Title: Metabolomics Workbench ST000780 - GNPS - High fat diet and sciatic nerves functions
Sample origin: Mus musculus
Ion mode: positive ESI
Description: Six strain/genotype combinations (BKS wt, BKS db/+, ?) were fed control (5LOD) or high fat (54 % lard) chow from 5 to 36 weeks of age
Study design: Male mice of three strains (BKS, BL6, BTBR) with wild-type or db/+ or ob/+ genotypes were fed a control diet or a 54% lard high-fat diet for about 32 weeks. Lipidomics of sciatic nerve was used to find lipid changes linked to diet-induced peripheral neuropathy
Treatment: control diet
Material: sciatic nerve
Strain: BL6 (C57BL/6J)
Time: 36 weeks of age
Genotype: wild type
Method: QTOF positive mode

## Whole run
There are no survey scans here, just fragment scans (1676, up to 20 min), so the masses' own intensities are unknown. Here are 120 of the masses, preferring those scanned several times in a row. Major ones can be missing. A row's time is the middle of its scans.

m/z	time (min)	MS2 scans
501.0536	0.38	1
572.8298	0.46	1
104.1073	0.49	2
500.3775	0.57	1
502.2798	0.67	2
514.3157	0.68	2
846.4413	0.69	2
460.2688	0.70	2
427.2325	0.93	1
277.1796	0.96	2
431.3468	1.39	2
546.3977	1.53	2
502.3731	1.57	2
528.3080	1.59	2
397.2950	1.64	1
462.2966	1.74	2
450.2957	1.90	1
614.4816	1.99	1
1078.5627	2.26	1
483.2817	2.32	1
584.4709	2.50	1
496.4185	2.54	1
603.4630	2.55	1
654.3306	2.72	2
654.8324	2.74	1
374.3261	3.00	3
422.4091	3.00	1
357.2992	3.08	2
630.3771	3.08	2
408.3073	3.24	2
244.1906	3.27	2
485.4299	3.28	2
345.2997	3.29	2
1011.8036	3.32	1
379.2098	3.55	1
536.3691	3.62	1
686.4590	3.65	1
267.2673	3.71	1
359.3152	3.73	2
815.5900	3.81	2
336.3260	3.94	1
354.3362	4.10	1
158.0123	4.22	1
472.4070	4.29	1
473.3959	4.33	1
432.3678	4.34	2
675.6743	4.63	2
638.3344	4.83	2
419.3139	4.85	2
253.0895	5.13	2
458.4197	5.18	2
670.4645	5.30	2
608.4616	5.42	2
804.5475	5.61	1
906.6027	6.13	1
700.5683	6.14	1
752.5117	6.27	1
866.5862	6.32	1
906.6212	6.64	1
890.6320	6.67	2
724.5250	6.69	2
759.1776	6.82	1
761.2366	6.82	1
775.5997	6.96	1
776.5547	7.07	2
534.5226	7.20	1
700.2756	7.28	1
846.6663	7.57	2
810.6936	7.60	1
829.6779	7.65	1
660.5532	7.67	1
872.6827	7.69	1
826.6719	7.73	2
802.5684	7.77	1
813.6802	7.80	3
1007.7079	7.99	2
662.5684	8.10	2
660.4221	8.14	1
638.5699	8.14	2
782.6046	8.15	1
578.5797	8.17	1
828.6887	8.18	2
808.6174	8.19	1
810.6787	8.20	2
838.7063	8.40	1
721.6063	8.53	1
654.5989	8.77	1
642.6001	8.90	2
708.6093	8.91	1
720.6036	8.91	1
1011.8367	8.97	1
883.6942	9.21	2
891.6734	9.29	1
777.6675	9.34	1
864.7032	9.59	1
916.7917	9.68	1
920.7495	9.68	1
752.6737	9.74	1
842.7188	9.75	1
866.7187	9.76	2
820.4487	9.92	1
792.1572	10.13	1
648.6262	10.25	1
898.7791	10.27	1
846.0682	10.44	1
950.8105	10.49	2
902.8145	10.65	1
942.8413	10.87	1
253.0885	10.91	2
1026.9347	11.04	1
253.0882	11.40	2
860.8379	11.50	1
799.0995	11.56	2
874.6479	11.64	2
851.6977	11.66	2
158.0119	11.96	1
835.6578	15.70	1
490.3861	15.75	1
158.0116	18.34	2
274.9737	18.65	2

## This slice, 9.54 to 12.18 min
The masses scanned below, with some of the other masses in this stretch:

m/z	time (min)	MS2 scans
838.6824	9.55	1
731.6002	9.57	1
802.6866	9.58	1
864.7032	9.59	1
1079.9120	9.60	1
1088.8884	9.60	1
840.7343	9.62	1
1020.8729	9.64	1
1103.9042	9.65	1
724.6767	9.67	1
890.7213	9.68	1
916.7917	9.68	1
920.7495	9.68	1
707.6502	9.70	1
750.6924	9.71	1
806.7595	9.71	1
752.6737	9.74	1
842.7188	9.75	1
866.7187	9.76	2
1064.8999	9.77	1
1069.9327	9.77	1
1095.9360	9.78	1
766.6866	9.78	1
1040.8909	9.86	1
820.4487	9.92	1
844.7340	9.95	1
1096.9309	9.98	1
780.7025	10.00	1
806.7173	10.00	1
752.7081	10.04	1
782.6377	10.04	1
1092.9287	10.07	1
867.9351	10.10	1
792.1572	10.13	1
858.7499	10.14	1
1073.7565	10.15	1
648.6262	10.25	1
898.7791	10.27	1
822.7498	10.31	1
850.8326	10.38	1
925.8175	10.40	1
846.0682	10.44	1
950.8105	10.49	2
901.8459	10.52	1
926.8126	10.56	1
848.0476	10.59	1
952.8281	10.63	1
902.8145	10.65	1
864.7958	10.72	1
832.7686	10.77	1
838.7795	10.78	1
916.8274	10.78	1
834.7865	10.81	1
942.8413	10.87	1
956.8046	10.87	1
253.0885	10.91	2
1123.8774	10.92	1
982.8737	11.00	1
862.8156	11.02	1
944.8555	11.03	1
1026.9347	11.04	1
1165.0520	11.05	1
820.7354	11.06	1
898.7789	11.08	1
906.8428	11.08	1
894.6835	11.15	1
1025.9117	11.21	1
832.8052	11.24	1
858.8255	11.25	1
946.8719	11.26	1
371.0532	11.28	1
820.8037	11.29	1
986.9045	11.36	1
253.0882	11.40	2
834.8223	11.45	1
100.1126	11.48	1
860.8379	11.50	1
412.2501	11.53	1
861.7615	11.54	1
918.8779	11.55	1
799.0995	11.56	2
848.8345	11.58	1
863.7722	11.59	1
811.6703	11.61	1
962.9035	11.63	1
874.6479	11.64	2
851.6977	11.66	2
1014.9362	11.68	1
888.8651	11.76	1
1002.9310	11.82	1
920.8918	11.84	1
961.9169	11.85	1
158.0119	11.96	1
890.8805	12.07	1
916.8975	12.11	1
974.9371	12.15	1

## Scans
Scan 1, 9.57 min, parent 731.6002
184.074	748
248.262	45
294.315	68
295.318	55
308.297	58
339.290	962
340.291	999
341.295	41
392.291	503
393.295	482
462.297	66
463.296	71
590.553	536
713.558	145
Fragments are those of a sphingomyelin. Mass fits SM 36:1;O2, C41H83N2O6P, as [M+H]+. Only the total of carbons and double bonds is known.
Fragment ions:
590.553 C38H72NO3+
463.296 C22H44N2O6P+
462.297 C23H45NO6P+
392.291 C20H43NO4P+
308.297 C20H38NO+
294.315 C20H40N+
184.074 C5H15NO4P+

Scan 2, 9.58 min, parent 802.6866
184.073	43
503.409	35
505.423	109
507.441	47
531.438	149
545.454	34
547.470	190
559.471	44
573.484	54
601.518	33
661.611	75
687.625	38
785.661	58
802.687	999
[M+NH4]+ of TG 47:4, C50H88O6 (rule-based lipid annotation). Sum composition; the individual chains are not resolved.
Fragment ions:
802.687 C50H92NO6+ precursor
785.661 C50H89O6+ (NH3 lost)
687.625 C45H83O4+ (C5H9NO2 lost)
661.611 C43H81O4+ (C7H11NO2 lost)
601.518 C39H69O4+
573.484 C37H65O4+
559.471 C36H63O4+
547.470 C35H63O4+
545.454 C35H61O4+
531.438 C34H59O4+
507.441 C32H59O4+
505.423 C32H57O4+
503.409 C32H55O4+

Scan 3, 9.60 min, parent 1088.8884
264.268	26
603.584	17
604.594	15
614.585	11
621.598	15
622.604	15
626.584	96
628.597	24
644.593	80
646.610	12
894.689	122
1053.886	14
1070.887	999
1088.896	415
Tentative composition C66H122NO10+.

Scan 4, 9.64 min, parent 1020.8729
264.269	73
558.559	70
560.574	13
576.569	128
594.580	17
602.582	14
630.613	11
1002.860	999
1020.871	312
Tentative composition C62H118NO9+. Another ion of the same compound would help confirm this.

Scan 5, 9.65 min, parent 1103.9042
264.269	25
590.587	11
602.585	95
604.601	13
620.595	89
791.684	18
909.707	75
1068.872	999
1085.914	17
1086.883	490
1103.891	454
Tentatively the lipid PC 58:6 (C66H120NO8P, [M+NH4]+). (p = 0.56).
Fragment ions:
1086.883 C66H121NO8P+ (NH3 lost)
1068.872 C66H119NO7P+ (H2O + NH3 lost)
909.707 C52H98N2O8P+ (C14H26 lost)

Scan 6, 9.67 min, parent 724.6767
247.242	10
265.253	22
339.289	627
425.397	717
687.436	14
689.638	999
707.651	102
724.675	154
The ion is C45H90NO5+. (p = 1.00). Likely class: Glycerolipids.
Fragment ions:
724.675 C45H90NO5+ precursor
707.651 C45H87O5+ (NH3 lost)
425.397 C27H53O3+
339.289 C21H39O3+

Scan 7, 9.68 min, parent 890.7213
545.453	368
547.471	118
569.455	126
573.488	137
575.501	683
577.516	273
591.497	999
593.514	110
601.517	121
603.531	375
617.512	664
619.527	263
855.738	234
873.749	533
Lipid: TG 54:9 (C57H92O6, [M+NH4]+). Only the total of carbons and double bonds is known.
Fragment ions:
619.527 C39H71O5+
617.512 C39H69O5+
603.531 C39H71O4+
601.517 C39H69O4+
593.514 C37H69O5+
591.497 C37H67O5+
577.516 C37H69O4+
575.501 C37H67O4+
573.488 C37H65O4+
569.455 C37H61O4+
547.471 C35H63O4+
545.453 C35H61O4+

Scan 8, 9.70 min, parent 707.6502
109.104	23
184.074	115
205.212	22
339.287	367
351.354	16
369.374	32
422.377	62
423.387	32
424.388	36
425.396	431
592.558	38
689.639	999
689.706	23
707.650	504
The ion is C45H87O5+. Another ion of the same compound would help confirm this.

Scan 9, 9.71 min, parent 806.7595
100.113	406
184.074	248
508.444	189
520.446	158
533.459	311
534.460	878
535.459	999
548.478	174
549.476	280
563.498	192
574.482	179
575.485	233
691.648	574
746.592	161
Tentative composition C51H100NO5+.

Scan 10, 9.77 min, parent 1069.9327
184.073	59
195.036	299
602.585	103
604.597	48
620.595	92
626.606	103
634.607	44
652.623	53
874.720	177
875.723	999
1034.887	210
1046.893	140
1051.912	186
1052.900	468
Tentative composition C63H125N2O10+. Another ion of the same compound would help confirm this. (p = 0.89).
Fragment ions:
1052.900 C63H122NO10+ (NH3 lost)
875.723 C49H99N2O10+ (C14H26 lost)
652.623 C41H82NO4+
626.606 C39H80NO4+
620.595 C40H78NO3+
602.585 C40H76NO2+

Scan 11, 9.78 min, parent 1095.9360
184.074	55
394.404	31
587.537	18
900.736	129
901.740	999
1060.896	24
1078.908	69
Tentative composition C65H128N2O8P+.
Fragment ions:
1078.908 C65H125NO8P+ (NH3 lost)
901.740 C51H102N2O8P+ (C14H26 lost)
900.736 C52H103NO8P+ (C13H25N lost)
184.074 C5H15NO4P+

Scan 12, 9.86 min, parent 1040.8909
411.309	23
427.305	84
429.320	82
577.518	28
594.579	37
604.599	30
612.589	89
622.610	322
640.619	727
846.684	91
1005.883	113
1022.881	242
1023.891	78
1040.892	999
Tentatively CCCCCCCCCCCC=CC(O)C(COC1OC(CO)C(O)C(O)C1OC(=O)CCCCCCCCCCCCCCCCCCCCCCCCC)NC(=O)C(O)CCCCCCCCCCCC or a related isomer (C62H119NO10, [M+H]+). (p = 0.51) Likely class: Sphingolipids. The selected precursor is its M+2 isotope peak.

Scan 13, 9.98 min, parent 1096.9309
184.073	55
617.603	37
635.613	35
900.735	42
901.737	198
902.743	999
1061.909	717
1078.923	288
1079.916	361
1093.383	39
Tentative composition C65H126NO11+. Another ion of the same compound would help confirm this. (p = 0.56).
Fragment ions:
1079.916 C65H123O11+ (NH3 lost)
1078.923 C65H124NO10+ (H2O lost)
901.737 C52H101O11+ (C13H25N lost)

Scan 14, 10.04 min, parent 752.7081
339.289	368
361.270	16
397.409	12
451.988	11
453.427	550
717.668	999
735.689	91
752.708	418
The ion is C47H94NO5+.

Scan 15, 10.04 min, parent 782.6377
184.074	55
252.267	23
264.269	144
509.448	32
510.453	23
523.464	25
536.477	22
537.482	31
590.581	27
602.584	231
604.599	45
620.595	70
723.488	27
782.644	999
Tentatively the lipid HexCer 40:2;O2 (C46H87NO8, [M+H]+). (p = 0.54).
Fragment ions:
782.644 C46H88NO8+ precursor
620.595 C40H78NO3+ (C6H10O5 lost)
604.599 C40H78NO2+ (C6H10O6 lost)
602.584 C40H76NO2+ (C6H12O6 lost)
510.453 C31H60NO4+
264.269 C18H34N+
252.267 C17H34N+

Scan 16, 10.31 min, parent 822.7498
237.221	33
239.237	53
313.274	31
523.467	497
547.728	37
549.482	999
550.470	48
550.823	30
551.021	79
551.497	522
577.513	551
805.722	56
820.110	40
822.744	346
Tentative composition C51H100NO6+. This spectrum alone may not be enough to confirm it. Some main peaks are unassigned, so the spectrum may be mixed.

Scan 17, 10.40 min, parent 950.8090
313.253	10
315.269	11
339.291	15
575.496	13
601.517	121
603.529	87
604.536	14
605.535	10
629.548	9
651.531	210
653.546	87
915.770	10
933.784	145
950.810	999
Level 3: TG 58:7 | C61H104O6 | [M+NH4]+. Only the total of carbons and double bonds is known.
Fragment ions:
950.810 C61H108NO6+ precursor
933.784 C61H105O6+ (NH3 lost)
653.546 C43H73O4+
651.531 C43H71O4+
629.548 C41H73O4+
604.536 C38H70NO4+
601.517 C39H69O4+
339.291 C21H39O3+
315.269 C22H35O+
313.253 C22H33O+

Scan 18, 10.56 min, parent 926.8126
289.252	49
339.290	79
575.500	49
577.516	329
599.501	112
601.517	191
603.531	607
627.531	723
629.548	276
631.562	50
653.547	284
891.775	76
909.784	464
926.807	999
Lipid: TG 56:5 (C59H104O6, [M+NH4]+). Sum composition; the individual chains are not resolved.
Fragment ions:
909.784 C59H105O6+ (NH3 lost)
891.775 C59H103O5+ (H2O + NH3 lost)
653.547 C43H73O4+
631.562 C41H75O4+
629.548 C41H73O4+
627.531 C41H71O4+
603.531 C39H71O4+
601.517 C39H69O4+
599.501 C39H67O4+
577.516 C37H69O4+
575.500 C37H67O4+
339.290 C21H39O3+
289.252 C20H33O+

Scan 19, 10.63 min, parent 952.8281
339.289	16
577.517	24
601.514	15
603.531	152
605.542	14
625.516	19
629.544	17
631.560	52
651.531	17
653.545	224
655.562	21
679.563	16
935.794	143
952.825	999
The ion is C61H110NO6+.

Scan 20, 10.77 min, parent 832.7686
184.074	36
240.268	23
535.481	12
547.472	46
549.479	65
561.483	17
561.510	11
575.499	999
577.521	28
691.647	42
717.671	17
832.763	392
Tentative composition C53H102NO5+.

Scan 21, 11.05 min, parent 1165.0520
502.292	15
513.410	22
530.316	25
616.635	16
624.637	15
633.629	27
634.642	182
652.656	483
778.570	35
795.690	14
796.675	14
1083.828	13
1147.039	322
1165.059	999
Tentative composition C72H140NO9+. The selected precursor is its M+2 isotope peak. (p = 0.57)

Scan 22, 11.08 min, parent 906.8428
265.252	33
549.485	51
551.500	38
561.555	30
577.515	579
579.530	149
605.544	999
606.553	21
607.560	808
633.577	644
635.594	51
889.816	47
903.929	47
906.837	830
Tentative composition C57H110NO6+. The selected precursor is its M+2 isotope peak.

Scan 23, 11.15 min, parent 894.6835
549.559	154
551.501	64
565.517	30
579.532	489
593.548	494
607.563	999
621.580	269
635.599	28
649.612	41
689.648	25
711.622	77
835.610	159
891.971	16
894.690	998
Likely the lipid PC 42:1 (C50H98NO8P, [M+Na]+). (p = 0.73).
Fragment ions:
894.690 C50H98NNaO8P+ precursor
549.559 C37H73O2+

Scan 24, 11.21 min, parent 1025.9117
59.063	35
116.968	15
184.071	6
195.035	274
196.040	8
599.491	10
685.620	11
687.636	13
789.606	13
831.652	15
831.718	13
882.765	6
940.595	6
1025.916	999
Tentative composition C65H121N2O6+. Another ion of the same compound would help confirm this.

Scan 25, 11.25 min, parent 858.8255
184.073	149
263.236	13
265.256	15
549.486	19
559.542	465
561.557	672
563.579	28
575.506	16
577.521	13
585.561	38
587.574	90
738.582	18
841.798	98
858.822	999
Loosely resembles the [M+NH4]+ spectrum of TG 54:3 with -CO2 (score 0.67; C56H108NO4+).

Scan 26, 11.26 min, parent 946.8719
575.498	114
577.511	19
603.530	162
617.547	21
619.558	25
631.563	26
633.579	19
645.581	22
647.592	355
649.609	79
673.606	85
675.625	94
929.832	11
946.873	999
The ion is C60H116NO6+.

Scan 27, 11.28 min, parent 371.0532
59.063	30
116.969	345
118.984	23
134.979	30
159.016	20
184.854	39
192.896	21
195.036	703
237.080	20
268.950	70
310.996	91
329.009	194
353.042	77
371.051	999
Reads as metal adduct ion. This scan alone may not settle the call. (p = 0.76)

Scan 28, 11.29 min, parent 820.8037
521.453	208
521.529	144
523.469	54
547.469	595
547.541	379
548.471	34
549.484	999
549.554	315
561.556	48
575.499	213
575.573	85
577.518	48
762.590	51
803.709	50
Tentative composition C53H106NO4+. Another ion of the same compound would help confirm this. Some main peaks are unassigned, so the spectrum may be mixed.

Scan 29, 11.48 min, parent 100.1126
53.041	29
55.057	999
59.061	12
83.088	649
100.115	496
The ion is C6H14N+.

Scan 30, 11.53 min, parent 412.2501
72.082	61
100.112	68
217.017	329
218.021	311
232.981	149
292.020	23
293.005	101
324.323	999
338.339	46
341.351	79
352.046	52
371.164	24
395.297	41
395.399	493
By mass alone: 100.112 C6H14N+, 72.082 C4H10N+.

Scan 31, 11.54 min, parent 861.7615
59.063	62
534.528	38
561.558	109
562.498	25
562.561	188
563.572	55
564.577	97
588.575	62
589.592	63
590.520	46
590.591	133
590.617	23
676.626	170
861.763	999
The ion is C53H101N2O6+. Another ion of the same compound would help confirm this. (p = 0.92).
Fragment ions:
861.763 C53H101N2O6+ precursor
676.626 C43H82NO4+ (C10H19NO2 lost)
590.591 C39H76NO2+
589.592 C40H77O2+
588.575 C39H74NO2+
564.577 C37H74NO2+
563.572 C38H75O2+
562.561 C37H72NO2+
561.558 C38H73O2+
534.528 C35H68NO2+

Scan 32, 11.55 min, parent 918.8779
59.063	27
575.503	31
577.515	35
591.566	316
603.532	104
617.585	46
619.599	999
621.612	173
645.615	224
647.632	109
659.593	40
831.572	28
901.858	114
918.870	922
Mass differences fit NH3 to 901.858. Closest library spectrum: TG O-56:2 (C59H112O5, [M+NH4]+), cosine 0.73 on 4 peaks; too weak to name it.

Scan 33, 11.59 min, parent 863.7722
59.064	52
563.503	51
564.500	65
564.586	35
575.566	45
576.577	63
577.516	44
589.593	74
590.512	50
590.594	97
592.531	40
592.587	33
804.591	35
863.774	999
Tentative composition C53H103N2O6+. Another ion of the same compound would help confirm this. (p = 0.58).
Fragment ions:
863.774 C53H103N2O6+ precursor
592.531 C37H70NO4+
590.512 C37H68NO4+
589.593 C40H77O2+
576.577 C38H74NO2+
564.500 C35H66NO4+

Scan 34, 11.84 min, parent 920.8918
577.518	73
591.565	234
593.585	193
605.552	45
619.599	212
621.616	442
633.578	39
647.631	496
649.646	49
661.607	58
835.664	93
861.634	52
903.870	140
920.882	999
Mass differences fit NH3 to 903.870. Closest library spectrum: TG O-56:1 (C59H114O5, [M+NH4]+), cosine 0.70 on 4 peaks; too weak to name it.

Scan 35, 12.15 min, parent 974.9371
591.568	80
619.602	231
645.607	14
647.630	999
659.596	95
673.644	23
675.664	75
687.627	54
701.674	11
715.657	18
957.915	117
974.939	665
Mass differences fit NH3 to 957.915. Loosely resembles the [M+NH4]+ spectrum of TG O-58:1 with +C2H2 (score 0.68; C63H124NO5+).

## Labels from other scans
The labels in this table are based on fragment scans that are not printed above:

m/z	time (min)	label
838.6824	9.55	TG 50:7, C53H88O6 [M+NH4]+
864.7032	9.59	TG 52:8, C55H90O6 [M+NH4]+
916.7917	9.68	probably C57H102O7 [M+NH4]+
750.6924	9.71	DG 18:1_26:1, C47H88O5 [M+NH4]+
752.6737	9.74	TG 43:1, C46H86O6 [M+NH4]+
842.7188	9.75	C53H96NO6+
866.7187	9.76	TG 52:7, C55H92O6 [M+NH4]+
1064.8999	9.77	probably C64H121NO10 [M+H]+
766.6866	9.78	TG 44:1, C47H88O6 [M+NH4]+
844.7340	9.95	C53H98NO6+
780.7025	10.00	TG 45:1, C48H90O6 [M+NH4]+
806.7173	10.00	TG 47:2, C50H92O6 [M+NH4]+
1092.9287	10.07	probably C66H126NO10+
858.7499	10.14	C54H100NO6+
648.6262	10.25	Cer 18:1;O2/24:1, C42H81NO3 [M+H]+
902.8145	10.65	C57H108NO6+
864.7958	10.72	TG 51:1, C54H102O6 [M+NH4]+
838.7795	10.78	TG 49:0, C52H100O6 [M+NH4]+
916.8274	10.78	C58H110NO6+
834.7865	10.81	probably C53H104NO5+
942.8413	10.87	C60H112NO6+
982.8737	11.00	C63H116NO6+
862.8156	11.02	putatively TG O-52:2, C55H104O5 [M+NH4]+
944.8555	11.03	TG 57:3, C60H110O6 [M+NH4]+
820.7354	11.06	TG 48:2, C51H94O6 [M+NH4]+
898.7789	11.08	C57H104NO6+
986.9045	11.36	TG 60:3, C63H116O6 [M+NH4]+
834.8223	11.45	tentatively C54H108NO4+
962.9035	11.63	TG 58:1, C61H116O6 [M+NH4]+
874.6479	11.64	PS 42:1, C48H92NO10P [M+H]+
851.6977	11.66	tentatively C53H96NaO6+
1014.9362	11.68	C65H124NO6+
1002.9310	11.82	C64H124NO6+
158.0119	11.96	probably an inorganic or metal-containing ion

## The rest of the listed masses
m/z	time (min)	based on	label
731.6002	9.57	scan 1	SM 36:1;O2, C41H83N2O6P [M+H]+
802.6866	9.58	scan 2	TG 47:4, C50H88O6 [M+NH4]+
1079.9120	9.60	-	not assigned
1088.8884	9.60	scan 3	tentatively C66H122NO10+
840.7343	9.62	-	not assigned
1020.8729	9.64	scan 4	tentatively C62H118NO9+
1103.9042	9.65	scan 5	tentatively PC 58:6, C66H120NO8P [M+NH4]+
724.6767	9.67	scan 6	C45H90NO5+
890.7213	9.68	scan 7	TG 54:9, C57H92O6 [M+NH4]+
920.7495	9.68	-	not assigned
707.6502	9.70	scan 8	probably C45H87O5+
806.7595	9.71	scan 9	tentatively C51H100NO5+
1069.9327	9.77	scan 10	tentatively C63H125N2O10+
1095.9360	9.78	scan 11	tentatively C65H128N2O8P+
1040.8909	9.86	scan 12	perhaps an isotope peak of C62H120NO10+
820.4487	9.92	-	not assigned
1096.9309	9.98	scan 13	tentatively C65H126NO11+
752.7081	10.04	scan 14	probably C47H94NO5+
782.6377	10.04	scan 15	tentatively HexCer 40:2;O2, C46H87NO8 [M+H]+
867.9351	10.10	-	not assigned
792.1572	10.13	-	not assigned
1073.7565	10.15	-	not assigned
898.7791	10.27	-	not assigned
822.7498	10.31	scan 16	tentatively C51H100NO6+ (the spectrum may be mixed)
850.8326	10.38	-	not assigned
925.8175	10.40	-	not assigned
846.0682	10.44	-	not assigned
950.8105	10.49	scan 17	TG 58:7, C61H104O6 [M+NH4]+
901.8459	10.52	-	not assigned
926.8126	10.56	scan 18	TG 56:5, C59H104O6 [M+NH4]+
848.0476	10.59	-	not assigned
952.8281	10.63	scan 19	probably C61H110NO6+
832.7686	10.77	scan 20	tentatively C53H102NO5+
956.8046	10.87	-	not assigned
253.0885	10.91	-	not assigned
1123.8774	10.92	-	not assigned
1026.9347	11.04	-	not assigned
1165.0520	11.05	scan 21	perhaps an isotope peak of C72H140NO9+
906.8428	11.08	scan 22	perhaps an isotope peak of C57H110NO6+
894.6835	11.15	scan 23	likely PC 42:1, C50H98NO8P [M+Na]+
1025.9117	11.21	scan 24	tentatively C65H121N2O6+
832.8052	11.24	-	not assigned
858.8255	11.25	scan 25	not assigned
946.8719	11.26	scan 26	probably C60H116NO6+
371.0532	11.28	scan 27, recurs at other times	probably a metal adduct ion (perhaps background, or a peak's tail)
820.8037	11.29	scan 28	tentatively C53H106NO4+ (the spectrum may be mixed)
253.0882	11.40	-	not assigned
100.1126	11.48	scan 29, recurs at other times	probably C6H14N+ (perhaps background, or a peak's tail)
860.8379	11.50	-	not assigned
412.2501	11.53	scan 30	not assigned
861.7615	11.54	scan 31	probably C53H101N2O6+
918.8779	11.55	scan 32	not assigned
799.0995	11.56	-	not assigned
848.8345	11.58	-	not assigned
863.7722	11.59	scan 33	tentatively C53H103N2O6+
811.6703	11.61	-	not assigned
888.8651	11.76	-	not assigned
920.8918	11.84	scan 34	not assigned
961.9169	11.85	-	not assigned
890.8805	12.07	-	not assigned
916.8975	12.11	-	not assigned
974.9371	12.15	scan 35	not assigned